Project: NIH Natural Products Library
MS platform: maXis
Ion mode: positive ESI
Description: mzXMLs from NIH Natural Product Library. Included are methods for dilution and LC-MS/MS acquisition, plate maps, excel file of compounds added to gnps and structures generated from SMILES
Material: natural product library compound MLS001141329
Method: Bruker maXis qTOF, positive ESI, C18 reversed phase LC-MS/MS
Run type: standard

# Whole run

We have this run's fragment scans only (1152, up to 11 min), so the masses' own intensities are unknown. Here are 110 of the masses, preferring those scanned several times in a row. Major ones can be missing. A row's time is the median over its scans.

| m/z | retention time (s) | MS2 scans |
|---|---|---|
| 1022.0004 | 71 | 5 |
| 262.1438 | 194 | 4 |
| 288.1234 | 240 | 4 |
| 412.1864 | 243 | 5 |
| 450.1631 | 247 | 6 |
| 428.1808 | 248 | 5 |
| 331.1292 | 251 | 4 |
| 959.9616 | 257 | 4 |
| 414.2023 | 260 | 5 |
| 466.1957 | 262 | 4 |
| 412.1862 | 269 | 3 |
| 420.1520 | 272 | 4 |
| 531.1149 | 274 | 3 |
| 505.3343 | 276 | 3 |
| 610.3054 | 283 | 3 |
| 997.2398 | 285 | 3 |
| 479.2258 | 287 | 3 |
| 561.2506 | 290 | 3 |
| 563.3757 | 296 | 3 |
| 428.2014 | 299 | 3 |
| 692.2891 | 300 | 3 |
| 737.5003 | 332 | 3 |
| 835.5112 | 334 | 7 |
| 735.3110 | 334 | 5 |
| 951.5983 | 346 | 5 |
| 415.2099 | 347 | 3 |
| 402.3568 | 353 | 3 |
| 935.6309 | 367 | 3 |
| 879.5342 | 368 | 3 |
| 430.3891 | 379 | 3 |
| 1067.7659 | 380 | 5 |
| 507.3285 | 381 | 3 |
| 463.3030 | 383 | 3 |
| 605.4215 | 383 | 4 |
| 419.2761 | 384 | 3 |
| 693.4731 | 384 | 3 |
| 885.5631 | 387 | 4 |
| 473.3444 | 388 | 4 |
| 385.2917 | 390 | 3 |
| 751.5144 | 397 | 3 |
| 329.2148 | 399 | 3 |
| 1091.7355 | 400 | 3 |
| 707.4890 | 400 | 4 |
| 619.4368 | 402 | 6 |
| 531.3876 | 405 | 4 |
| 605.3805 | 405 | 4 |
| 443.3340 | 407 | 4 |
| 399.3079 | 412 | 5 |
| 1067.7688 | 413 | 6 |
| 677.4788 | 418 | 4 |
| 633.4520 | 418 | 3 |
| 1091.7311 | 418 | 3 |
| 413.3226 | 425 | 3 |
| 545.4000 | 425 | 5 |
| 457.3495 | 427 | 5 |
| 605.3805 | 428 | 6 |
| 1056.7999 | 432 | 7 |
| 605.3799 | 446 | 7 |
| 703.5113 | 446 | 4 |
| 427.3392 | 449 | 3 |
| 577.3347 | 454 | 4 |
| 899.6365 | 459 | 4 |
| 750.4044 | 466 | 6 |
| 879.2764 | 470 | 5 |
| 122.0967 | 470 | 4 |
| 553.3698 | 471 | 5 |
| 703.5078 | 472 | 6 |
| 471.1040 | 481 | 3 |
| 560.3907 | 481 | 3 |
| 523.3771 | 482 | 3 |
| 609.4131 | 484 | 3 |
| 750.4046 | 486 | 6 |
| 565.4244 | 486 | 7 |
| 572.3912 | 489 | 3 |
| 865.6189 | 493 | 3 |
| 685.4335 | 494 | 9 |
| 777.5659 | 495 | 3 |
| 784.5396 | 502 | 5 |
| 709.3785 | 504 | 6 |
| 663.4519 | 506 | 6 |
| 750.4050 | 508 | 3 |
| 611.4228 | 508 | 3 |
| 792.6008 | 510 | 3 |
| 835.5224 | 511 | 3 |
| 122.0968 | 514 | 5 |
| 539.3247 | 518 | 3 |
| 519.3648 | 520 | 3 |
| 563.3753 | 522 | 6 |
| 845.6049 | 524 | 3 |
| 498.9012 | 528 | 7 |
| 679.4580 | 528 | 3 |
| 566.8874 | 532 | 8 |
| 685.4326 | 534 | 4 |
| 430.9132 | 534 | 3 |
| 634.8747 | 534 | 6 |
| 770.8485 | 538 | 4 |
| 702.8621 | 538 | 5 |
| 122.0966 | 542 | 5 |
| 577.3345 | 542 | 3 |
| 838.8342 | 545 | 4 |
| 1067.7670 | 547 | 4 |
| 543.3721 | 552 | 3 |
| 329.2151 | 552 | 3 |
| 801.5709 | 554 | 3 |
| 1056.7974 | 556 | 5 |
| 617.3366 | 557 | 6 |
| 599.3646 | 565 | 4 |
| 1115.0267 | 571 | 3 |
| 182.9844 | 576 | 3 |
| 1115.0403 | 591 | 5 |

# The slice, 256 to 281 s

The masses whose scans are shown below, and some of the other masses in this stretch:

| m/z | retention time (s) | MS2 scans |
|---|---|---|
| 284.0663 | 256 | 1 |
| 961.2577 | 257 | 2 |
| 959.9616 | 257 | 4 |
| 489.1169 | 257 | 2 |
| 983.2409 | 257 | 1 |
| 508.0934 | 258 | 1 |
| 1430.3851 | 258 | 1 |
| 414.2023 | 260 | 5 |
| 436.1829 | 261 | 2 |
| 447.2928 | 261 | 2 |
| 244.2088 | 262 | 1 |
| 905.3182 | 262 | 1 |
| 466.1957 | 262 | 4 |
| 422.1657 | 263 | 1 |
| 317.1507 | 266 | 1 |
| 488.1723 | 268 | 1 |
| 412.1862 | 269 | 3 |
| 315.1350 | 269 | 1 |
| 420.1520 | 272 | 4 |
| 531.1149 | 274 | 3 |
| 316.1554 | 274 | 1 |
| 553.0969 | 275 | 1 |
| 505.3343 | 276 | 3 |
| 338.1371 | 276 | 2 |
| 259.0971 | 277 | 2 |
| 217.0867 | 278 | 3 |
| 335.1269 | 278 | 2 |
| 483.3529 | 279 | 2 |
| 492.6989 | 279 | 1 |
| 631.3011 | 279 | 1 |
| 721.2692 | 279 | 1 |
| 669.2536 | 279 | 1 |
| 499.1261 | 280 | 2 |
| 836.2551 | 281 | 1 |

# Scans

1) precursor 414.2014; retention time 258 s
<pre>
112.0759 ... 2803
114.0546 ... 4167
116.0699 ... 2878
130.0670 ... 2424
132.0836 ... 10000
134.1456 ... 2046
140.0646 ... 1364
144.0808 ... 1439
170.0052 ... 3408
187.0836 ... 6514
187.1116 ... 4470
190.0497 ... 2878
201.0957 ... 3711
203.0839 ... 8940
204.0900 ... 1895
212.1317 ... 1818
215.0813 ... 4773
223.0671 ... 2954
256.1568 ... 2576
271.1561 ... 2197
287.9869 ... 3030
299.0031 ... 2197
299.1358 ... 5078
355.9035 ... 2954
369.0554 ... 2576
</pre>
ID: The ion is C22H28N3O5+.
Peak assignments:
  112.0759 C6H10NO+
  114.0546 C5H8NO2+
  116.0699 C5H10NO2+
  130.0670 C9H8N+
  144.0808 C10H10N+
  187.1116 C13H15O+
  190.0497 C10H8NO3+
  215.0813 C12H11N2O2+
  256.1568 C13H22NO4+
  271.1561 C14H23O5+

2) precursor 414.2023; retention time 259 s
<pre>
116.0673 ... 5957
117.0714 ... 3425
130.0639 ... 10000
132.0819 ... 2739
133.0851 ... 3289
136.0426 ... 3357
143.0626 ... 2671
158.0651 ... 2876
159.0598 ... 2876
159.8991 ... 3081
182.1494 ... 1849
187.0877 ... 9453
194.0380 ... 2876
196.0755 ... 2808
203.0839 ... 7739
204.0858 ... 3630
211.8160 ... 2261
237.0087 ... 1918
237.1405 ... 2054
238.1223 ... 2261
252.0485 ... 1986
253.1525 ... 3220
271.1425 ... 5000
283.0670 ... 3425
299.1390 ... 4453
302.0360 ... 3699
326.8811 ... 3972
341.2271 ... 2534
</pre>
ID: Likely O=C(O)C1CCCN1C(=O)CCCCCN1C(=O)C2Cc3ccccc3CN2C1=O or a close isomer (C22H27N3O5, [M+H]+). Likely class: Carboxylic acids and derivatives.
Peak assignments:
  117.0714 C9H9+
  130.0639 C9H8N+
  132.0819 C9H10N+
  143.0626 C9H7N2+
  187.0877 C11H11N2O+
  196.0755 C13H10NO+
  237.1405 C16H17N2+
  238.1223 C16H16NO+
  253.1525 C13H21N2O3+
  299.1390 C17H19N2O3+
Possible structures for C22H27N3O5 [M+H]+ (probability):
  O=C(O)C1CCCN1C(=O)CCCCCN1C(=O)C2Cc3ccccc3CN2C1=O: 0.43
  O=C(O)C1CCCN1C(=O)CCCCCn1c(O)c2n(c1=O)Cc1ccccc1C2: 0.15
  not listed: 0.42

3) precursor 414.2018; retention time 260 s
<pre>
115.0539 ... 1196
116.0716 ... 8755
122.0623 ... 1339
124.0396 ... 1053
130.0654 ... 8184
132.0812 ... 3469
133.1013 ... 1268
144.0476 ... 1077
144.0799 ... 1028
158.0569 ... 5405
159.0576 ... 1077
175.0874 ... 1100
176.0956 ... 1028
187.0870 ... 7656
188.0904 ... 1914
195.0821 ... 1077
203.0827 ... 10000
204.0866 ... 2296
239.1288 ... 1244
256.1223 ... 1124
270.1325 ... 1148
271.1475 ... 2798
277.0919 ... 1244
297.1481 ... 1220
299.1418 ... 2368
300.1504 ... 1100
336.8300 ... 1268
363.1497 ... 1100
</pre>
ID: [M+H]+ of C22H27N3O5; best candidate, uncertain: O=C(O)C1CCCN1C(=O)CCCCCN1C(=O)C2Cc3ccccc3CN2C1=O.
Peak assignments:
  115.0539 C9H7+
  116.0716 C5H10NO2+
  122.0623 C7H8NO+
  124.0396 C6H6NO2+
  130.0654 C9H8N+
  132.0812 C9H10N+
  133.1013 C10H13+
  144.0799 C10H10N+
  158.0569 C5H8N3O3+
  175.0874 C10H11N2O+
  187.0870 C11H11N2O+
  195.0821 C14H11O+
  203.0827 C11H11N2O2+
  239.1288 C13H19O4+
  270.1325 C13H20NO5+
  299.1418 C17H19N2O3+
  300.1504 C20H18N3+
Possible structures for C22H27N3O5 [M+H]+ (probability):
  O=C(O)C1CCCN1C(=O)CCCCCN1C(=O)C2Cc3ccccc3CN2C1=O: 0.61
  not listed: 0.39

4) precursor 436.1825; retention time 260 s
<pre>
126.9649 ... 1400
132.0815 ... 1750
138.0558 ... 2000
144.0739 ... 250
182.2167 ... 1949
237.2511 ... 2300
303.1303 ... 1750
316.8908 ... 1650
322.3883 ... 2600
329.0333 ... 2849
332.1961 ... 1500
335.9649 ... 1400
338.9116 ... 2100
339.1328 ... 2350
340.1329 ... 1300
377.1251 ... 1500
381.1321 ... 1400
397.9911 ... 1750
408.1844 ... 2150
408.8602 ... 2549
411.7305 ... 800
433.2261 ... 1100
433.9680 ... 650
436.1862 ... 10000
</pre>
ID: Comes out with scan 2, and the two masses fit one molecule, C22H27N3O5, as [M+H]+ there and [M+Na]+ here. The ion is then C22H27N3NaO5+.

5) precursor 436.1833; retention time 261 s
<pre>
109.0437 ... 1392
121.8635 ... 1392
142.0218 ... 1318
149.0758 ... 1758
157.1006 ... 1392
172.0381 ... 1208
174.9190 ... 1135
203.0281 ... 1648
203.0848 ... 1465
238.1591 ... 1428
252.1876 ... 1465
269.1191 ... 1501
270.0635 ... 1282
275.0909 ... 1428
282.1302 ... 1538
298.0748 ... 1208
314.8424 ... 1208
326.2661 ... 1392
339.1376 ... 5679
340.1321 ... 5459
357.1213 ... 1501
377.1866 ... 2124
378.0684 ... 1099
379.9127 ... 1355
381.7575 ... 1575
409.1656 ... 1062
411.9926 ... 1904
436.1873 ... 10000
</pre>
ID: Appears at about the same time as scan 2, and the two masses fit one molecule, C22H27N3O5, as [M+H]+ there and [M+Na]+ here. So this ion is probably C22H27N3NaO5+.
Peak assignments:
  269.1191 C17H17O3+
  298.0748 C16H12NO5+
  377.1866 C21H26N2NaO3+ (loss of CHNO2)
  436.1873 C22H27N3NaO5+ precursor

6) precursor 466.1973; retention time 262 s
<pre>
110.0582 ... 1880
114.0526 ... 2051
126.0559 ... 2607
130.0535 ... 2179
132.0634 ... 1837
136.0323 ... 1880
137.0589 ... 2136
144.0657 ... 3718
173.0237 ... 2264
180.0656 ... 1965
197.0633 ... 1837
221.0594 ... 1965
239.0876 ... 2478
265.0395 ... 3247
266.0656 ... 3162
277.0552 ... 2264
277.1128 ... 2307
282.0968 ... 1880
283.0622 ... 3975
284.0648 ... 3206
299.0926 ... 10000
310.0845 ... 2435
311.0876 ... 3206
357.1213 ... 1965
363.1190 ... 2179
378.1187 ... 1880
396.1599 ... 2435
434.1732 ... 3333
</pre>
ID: Precursor loses CH4O to 434.1732. No confident formula. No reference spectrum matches.

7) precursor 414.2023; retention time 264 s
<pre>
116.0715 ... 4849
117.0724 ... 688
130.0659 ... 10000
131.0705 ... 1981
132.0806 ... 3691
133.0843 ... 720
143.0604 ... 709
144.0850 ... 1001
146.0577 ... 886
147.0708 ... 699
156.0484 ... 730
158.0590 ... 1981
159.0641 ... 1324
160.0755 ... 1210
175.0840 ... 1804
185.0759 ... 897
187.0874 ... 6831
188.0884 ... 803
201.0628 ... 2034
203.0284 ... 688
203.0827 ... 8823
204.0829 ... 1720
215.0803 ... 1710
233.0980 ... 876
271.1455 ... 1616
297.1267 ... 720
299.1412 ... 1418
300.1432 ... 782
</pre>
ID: [M+H]+ of C22H27N3O5; best candidate, uncertain: O=C(O)C1CCCN1C(=O)CCCCCN1C(=O)C2Cc3ccccc3CN2C1=O. Likely class: Carboxylic acids and derivatives.
Peak assignments:
  116.0715 C5H10NO2+
  130.0659 C9H8N+
  132.0806 C9H10N+
  143.0604 C9H7N2+
  158.0590 C10H8NO+
  160.0755 C10H10NO+
  187.0874 C11H11N2O+
  203.0827 C11H11N2O2+
  204.0829 C15H10N+
  215.0803 C12H11N2O2+
  233.0980 C17H13O+
  271.1455 C16H19N2O2+
  299.1412 C17H19N2O3+
Possible structures for C22H27N3O5 [M+H]+ (probability):
  O=C(O)C1CCCN1C(=O)CCCCCN1C(=O)C2Cc3ccccc3CN2C1=O: 0.62
  not listed: 0.38

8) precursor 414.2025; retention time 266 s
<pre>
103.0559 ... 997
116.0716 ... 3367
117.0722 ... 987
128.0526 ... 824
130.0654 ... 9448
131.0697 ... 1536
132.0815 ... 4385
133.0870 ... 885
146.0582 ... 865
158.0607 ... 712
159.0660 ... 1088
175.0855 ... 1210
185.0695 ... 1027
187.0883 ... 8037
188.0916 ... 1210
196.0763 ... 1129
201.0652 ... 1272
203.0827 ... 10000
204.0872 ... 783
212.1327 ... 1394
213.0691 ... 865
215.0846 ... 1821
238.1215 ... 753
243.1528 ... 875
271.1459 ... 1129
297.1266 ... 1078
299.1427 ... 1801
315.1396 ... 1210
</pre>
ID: [M+H]+ of C22H27N3O5; best candidate, uncertain: O=C(O)C1CCCN1C(=O)CCCCCN1C(=O)C2Cc3ccccc3CN2C1=O.
Peak assignments:
  103.0559 C8H7+
  116.0716 C5H10NO2+
  130.0654 C9H8N+
  132.0815 C9H10N+
  158.0607 C10H8NO+
  159.0660 C7H11O4+
  175.0855 C10H11N2O+
  187.0883 C11H11N2O+
  196.0763 C13H10NO+
  201.0652 C11H9N2O2+
  203.0827 C11H11N2O2+
  213.0691 C17H9+
  243.1528 C15H19N2O+
Possible structures for C22H27N3O5 [M+H]+ (probability):
  O=C(O)C1CCCN1C(=O)CCCCCN1C(=O)C2Cc3ccccc3CN2C1=O: 0.62
  not listed: 0.38

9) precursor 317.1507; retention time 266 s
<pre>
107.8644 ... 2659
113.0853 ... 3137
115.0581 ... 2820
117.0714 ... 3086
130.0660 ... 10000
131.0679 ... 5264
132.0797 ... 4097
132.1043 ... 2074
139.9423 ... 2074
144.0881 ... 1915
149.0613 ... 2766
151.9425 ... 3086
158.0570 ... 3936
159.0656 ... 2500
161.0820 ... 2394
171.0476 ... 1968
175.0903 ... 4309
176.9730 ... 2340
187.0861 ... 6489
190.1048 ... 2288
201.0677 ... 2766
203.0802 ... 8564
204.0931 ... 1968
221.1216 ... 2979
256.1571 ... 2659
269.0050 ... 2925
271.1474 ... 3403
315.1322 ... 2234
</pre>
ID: Likely O=C(O)CCCCCN1C(=O)C2Cc3ccccc3CN2C1=O (C17H20N2O4, [M+H]+).
Peak assignments:
  117.0714 C9H9+
  130.0660 C9H8N+
  132.0797 C9H10N+
  149.0613 C9H9O2+
  159.0656 C7H11O4+
  161.0820 C7H13O4+
  187.0861 C11H11N2O+
  201.0677 C11H9N2O2+ (*N1C(=O)C2Cc3ccccc3CN2C1=O)
  203.0802 C11H11N2O2+ (*N1C(=O)C2Cc3ccccc3CN2C1=O)
  271.1474 C16H19N2O2+ (loss of CH2O2)
Possible structures for C17H20N2O4 [M+H]+ (probability):
  O=C(O)CCCCCN1C(=O)C2Cc3ccccc3CN2C1=O: 0.71
  not listed: 0.29

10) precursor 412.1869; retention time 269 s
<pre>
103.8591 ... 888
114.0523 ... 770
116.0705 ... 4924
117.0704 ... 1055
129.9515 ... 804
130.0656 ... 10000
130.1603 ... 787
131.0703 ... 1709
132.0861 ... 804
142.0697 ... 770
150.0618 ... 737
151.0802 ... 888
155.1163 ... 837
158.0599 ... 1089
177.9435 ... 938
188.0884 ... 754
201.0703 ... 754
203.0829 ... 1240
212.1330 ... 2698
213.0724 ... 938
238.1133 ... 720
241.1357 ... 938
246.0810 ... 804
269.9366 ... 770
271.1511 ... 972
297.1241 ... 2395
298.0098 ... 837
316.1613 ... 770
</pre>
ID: Ion formula probably C22H26N3O5+.
Peak assignments:
  116.0705 C5H10NO2+
  117.0704 C9H9+
  130.0656 C9H8N+
  158.0599 C10H8NO+
  201.0703 C16H9+
  203.0829 C11H11N2O2+
  213.0724 C17H9+
  241.1357 C15H17N2O+
  271.1511 C21H19+
  297.1241 C17H17N2O3+

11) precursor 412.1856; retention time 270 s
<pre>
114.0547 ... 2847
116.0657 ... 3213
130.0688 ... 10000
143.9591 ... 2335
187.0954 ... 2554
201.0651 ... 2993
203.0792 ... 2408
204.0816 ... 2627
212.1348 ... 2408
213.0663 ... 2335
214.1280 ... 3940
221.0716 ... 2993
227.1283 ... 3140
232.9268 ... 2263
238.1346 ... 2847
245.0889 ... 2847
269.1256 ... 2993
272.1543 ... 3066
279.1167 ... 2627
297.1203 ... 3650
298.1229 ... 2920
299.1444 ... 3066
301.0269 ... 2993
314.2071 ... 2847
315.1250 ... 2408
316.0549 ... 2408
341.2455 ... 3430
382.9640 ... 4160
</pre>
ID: Ion formula probably C22H26N3O5+. This scan alone may not settle the call. Much of the strong signal is not assigned to this ion.

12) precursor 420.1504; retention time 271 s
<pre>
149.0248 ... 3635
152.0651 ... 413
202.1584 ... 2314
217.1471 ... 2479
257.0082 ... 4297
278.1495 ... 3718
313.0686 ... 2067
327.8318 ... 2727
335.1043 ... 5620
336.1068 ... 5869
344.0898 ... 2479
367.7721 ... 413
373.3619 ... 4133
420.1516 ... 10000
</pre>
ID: Ranked ion formulas (unconfirmed): C21H21F3N3O3+ 0.46; C24H20F2N3O2+ 0.46. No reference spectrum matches.

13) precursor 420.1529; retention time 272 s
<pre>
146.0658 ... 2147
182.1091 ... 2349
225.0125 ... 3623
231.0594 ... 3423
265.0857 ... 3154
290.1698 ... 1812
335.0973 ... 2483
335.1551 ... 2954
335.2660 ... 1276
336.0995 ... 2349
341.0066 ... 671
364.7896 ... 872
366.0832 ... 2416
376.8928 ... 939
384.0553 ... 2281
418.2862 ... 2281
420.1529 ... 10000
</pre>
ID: Ranked ion formulas (unconfirmed): C21H21F3N3O3+ 0.17. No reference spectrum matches.

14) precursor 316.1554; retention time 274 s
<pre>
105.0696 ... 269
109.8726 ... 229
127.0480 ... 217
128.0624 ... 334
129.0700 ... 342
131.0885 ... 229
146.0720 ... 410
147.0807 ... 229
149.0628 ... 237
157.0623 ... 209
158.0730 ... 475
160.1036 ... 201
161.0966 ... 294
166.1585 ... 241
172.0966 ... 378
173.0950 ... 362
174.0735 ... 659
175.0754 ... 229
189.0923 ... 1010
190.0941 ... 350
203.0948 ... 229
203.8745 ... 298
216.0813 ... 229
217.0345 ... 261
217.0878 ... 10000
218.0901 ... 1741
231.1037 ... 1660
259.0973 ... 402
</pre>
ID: Formula C18H21NO4, ion [M+H]+. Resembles N-cyclopropyl-3-(7-methoxy-4,8-dimethyl-2-oxo-2H-chromen-3-yl)propanamide (COc1ccc2c(C)c(CCC(=O)NC3CC3)c(=O)oc2c1C) but not peak for peak; possibly an isomer.
Peak assignments:
  105.0696 C8H9+
  129.0700 C10H9+
  161.0966 C11H13O+
  173.0950 C12H13O+
  189.0923 C12H13O2+
  216.0813 C16H10N+
  217.0878 C13H13O3+ (loss of C5H9NO)
  231.1037 C14H15O3+ (loss of C4H7NO)
  259.0973 C15H15O4+ (loss of C3H7N)

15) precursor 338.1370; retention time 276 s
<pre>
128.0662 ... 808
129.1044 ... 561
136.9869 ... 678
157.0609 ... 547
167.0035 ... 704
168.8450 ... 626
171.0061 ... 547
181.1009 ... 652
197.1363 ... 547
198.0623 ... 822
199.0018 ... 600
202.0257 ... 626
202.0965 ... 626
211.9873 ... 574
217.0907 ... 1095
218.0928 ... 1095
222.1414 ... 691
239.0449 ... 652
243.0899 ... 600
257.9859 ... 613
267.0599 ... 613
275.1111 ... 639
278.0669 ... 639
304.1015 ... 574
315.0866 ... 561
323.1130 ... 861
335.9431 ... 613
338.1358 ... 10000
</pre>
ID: Appears at about the same time as scan 14, and together they fit one molecule, C18H21NO4, as [M+H]+ there and [M+Na]+ here. That would make the ion C18H21NNaO4+.

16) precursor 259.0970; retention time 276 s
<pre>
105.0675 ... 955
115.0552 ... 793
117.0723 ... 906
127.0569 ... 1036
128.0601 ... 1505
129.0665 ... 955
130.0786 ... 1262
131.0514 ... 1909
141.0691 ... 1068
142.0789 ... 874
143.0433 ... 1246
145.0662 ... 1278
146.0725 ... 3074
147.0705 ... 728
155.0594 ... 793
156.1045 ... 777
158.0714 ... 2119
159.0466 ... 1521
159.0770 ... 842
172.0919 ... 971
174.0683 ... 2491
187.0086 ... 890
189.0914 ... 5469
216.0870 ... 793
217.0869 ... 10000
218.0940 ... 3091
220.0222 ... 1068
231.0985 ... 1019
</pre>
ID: Likely formula C15H14O4 ([M+H]+, ion C15H15O4+).
Peak assignments:
  115.0552 C9H7+
  131.0514 C9H7O+
  141.0691 C11H9+
  145.0662 C10H9O+
  189.0914 C12H13O2+ (loss of C3H2O2)
  217.0869 C13H13O3+ (loss of C2H2O)

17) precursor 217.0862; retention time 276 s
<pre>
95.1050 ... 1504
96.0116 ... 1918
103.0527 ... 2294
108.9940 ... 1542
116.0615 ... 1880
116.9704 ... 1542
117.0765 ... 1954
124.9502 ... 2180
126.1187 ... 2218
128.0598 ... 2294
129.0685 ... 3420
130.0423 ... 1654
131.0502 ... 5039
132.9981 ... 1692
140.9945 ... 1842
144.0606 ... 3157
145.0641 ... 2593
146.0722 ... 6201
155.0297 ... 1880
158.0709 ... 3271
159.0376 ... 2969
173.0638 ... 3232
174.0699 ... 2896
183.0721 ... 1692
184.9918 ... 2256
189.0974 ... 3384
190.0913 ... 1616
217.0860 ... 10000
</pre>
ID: Ion formula probably C13H13O3+. Much of the strong signal is not assigned to this ion.

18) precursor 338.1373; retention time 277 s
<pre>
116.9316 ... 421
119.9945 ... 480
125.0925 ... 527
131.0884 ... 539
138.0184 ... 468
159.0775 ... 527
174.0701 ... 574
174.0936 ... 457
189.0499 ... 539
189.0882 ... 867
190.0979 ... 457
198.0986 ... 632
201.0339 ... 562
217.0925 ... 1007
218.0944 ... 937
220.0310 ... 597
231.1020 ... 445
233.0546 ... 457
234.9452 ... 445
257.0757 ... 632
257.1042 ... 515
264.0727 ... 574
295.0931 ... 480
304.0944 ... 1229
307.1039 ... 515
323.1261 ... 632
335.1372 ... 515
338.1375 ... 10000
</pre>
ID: Appears at about the same time as scan 14, and the two masses fit one molecule, C18H21NO4, as [M+H]+ there and [M+Na]+ here. From this scan alone: [M+Na]+ of C18H21NO4; best candidate, uncertain: COc1ccc2c(C)c(CCC(=O)NC3CC3)c(=O)oc2c1C. Likely class: Coumarins and derivatives. This ion alone may not settle the call.
Peak assignments:
  125.0925 C6H14NaO+
  159.0775 C9H12NaO+
  174.0936 C11H12NO+
  189.0882 C10H14NaO2+
  218.0944 C14H13NNa+
  295.0931 C16H16NaO4+ (loss of C2H5N)
  338.1375 C18H21NNaO4+ precursor

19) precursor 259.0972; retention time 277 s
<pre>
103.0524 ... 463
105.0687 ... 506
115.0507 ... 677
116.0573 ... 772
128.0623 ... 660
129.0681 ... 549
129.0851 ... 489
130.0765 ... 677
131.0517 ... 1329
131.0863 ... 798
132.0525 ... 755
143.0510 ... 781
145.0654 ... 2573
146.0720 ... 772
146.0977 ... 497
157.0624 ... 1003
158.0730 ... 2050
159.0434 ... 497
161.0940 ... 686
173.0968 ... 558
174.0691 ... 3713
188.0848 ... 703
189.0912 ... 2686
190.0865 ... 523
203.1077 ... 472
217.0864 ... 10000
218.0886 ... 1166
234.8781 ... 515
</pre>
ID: Likely formula C15H14O4 ([M+H]+, ion C15H15O4+).
Peak assignments:
  105.0687 C8H9+
  131.0863 C10H11+
  143.0510 C10H7O+
  145.0654 C10H9O+
  159.0434 C10H7O2+
  173.0968 C12H13O+ (loss of C3H2O3)
  189.0912 C12H13O2+ (loss of C3H2O2)
  203.1077 C13H15O2+ (loss of C2O2)
  217.0864 C13H13O3+ (loss of C2H2O)
Possible structures for C15H16O5 [M+H-H2O]+ (probability):
  COc1ccc2c(C)c(CCC(=O)O)c(=O)oc2c1C: 0.15
  not listed: 0.85

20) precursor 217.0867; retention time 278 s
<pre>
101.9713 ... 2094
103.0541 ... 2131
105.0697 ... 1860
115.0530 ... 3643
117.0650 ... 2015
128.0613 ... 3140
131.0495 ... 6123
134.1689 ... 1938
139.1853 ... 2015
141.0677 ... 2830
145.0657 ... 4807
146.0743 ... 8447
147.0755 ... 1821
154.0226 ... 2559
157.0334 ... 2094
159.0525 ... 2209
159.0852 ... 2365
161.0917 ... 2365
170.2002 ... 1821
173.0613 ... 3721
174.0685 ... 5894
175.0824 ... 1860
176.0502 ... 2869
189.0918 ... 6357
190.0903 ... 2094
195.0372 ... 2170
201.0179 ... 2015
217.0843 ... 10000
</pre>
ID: Ion formula probably C13H13O3+.
Peak assignments:
  103.0541 C8H7+
  105.0697 C8H9+
  115.0530 C9H7+
  131.0495 C9H7O+ (loss of C4H6O2)
  145.0657 C10H9O+ (loss of C3H4O2)
  173.0613 C11H9O2+ (loss of C2H4O)
  189.0918 C12H13O2+ (loss of CO)
  217.0843 C13H13O3+ precursor

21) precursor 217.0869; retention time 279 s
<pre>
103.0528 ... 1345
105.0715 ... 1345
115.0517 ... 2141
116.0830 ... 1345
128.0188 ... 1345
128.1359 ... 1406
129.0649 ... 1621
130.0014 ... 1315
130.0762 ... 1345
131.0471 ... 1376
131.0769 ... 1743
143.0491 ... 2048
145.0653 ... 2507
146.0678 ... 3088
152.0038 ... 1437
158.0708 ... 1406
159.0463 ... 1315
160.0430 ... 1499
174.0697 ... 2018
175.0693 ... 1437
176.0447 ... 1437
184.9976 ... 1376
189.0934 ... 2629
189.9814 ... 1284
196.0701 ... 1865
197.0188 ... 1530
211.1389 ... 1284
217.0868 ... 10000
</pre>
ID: Ion formula probably C13H13O3+. Much of the strong signal is not assigned to this ion.

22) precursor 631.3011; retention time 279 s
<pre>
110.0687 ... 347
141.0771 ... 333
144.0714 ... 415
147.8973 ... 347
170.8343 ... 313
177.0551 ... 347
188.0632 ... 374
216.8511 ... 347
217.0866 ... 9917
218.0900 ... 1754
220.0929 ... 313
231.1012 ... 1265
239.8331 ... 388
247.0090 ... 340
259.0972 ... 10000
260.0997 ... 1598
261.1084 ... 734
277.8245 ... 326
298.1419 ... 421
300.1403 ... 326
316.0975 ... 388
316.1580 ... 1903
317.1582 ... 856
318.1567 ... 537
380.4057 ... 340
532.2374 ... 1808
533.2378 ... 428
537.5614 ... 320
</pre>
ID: Comes out with scan 14, and together they fit one molecule, C18H21NO4, as [M+H]+ there and [2M+H]+ here. That would make the ion C36H43N2O8+.
Peak assignments:
  217.0866 C13H13O3+
  231.1012 C14H15O3+
  259.0972 C15H15O4+
  261.1084 C10H17N2O6+
  318.1567 C14H24NO7+
  532.2374 C31H34NO7+ (loss of C5H9NO)

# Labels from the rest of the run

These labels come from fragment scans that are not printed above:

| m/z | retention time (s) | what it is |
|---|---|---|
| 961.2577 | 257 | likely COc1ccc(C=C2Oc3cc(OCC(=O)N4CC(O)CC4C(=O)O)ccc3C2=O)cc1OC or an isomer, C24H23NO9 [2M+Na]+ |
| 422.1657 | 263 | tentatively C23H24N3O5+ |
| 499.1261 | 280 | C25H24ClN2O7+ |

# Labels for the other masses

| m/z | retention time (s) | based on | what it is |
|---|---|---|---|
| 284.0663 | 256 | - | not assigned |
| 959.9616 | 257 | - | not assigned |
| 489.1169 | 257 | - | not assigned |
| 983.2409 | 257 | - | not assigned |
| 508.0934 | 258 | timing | probably [M+K]+ of the molecule that gives 961.2577 (C24H23NO9) |
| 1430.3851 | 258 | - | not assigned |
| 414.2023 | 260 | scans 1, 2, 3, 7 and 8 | likely O=C(O)C1CCCN1C(=O)CCCCCN1C(=O)C2Cc3ccccc3CN2C1=O or an isomer, C22H27N3O5 [M+H]+ |
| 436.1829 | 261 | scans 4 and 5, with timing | probably [M+Na]+ of the molecule that gives 414.2023 (C22H27N3O5) |
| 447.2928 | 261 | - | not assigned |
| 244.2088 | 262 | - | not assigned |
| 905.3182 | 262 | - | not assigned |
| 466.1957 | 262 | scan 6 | not assigned |
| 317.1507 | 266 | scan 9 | likely O=C(O)CCCCCN1C(=O)C2Cc3ccccc3CN2C1=O, C17H20N2O4 [M+H]+ |
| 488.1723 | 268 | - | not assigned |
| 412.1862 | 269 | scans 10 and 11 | tentatively C22H26N3O5+ |
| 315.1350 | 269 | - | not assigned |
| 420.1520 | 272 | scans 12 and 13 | not assigned |
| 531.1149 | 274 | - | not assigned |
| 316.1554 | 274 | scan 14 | tentatively N-cyclopropyl-3-(7-methoxy-4,8-dimethyl-2-oxo-2H-chromen-3-yl)propanamide or an isomer, C18H21NO4 [M+H]+ |
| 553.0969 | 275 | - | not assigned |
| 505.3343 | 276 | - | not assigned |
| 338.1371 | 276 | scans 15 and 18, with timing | tentatively COc1ccc2c(C)c(CCC(=O)NC3CC3)c(=O)oc2c1C, C18H21NO4 [M+Na]+, though it may just be [M+Na]+ of the molecule that gives 316.1554 (C18H21NO4) |
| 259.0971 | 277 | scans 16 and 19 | probably C15H14O4 [M+H]+ |
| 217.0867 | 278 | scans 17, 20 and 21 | tentatively C13H13O3+ (the spectrum may be mixed) |
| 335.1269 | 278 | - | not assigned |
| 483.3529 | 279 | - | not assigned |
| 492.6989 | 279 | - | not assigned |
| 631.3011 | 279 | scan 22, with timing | probably [2M+H]+ of the molecule that gives 316.1554 (C18H21NO4) |
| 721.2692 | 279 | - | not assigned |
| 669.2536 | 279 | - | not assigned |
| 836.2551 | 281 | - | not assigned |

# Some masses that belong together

- At 257 s, 2 masses probably come from one molecule, likely COc1ccc(C=C2Oc3cc(OCC(=O)N4CC(O)CC4C(=O)O)ccc3C2=O)cc1OC or an isomer (C24H23NO9): 961.2577 [2M+Na]+ and 508.0934 [M+K]+.
- At 260 s, 2 masses probably come from one molecule, likely O=C(O)C1CCCN1C(=O)CCCCCN1C(=O)C2Cc3ccccc3CN2C1=O or an isomer (C22H27N3O5): 414.2023 [M+H]+ and 436.1829 [M+Na]+.
- At 274 s, 2 masses probably come from one molecule, tentatively N-cyclopropyl-3-(7-methoxy-4,8-dimethyl-2-oxo-2H-chromen-3-yl)propanamide or an isomer (C18H21NO4): 316.1554 [M+H]+ and 631.3011 [2M+H]+.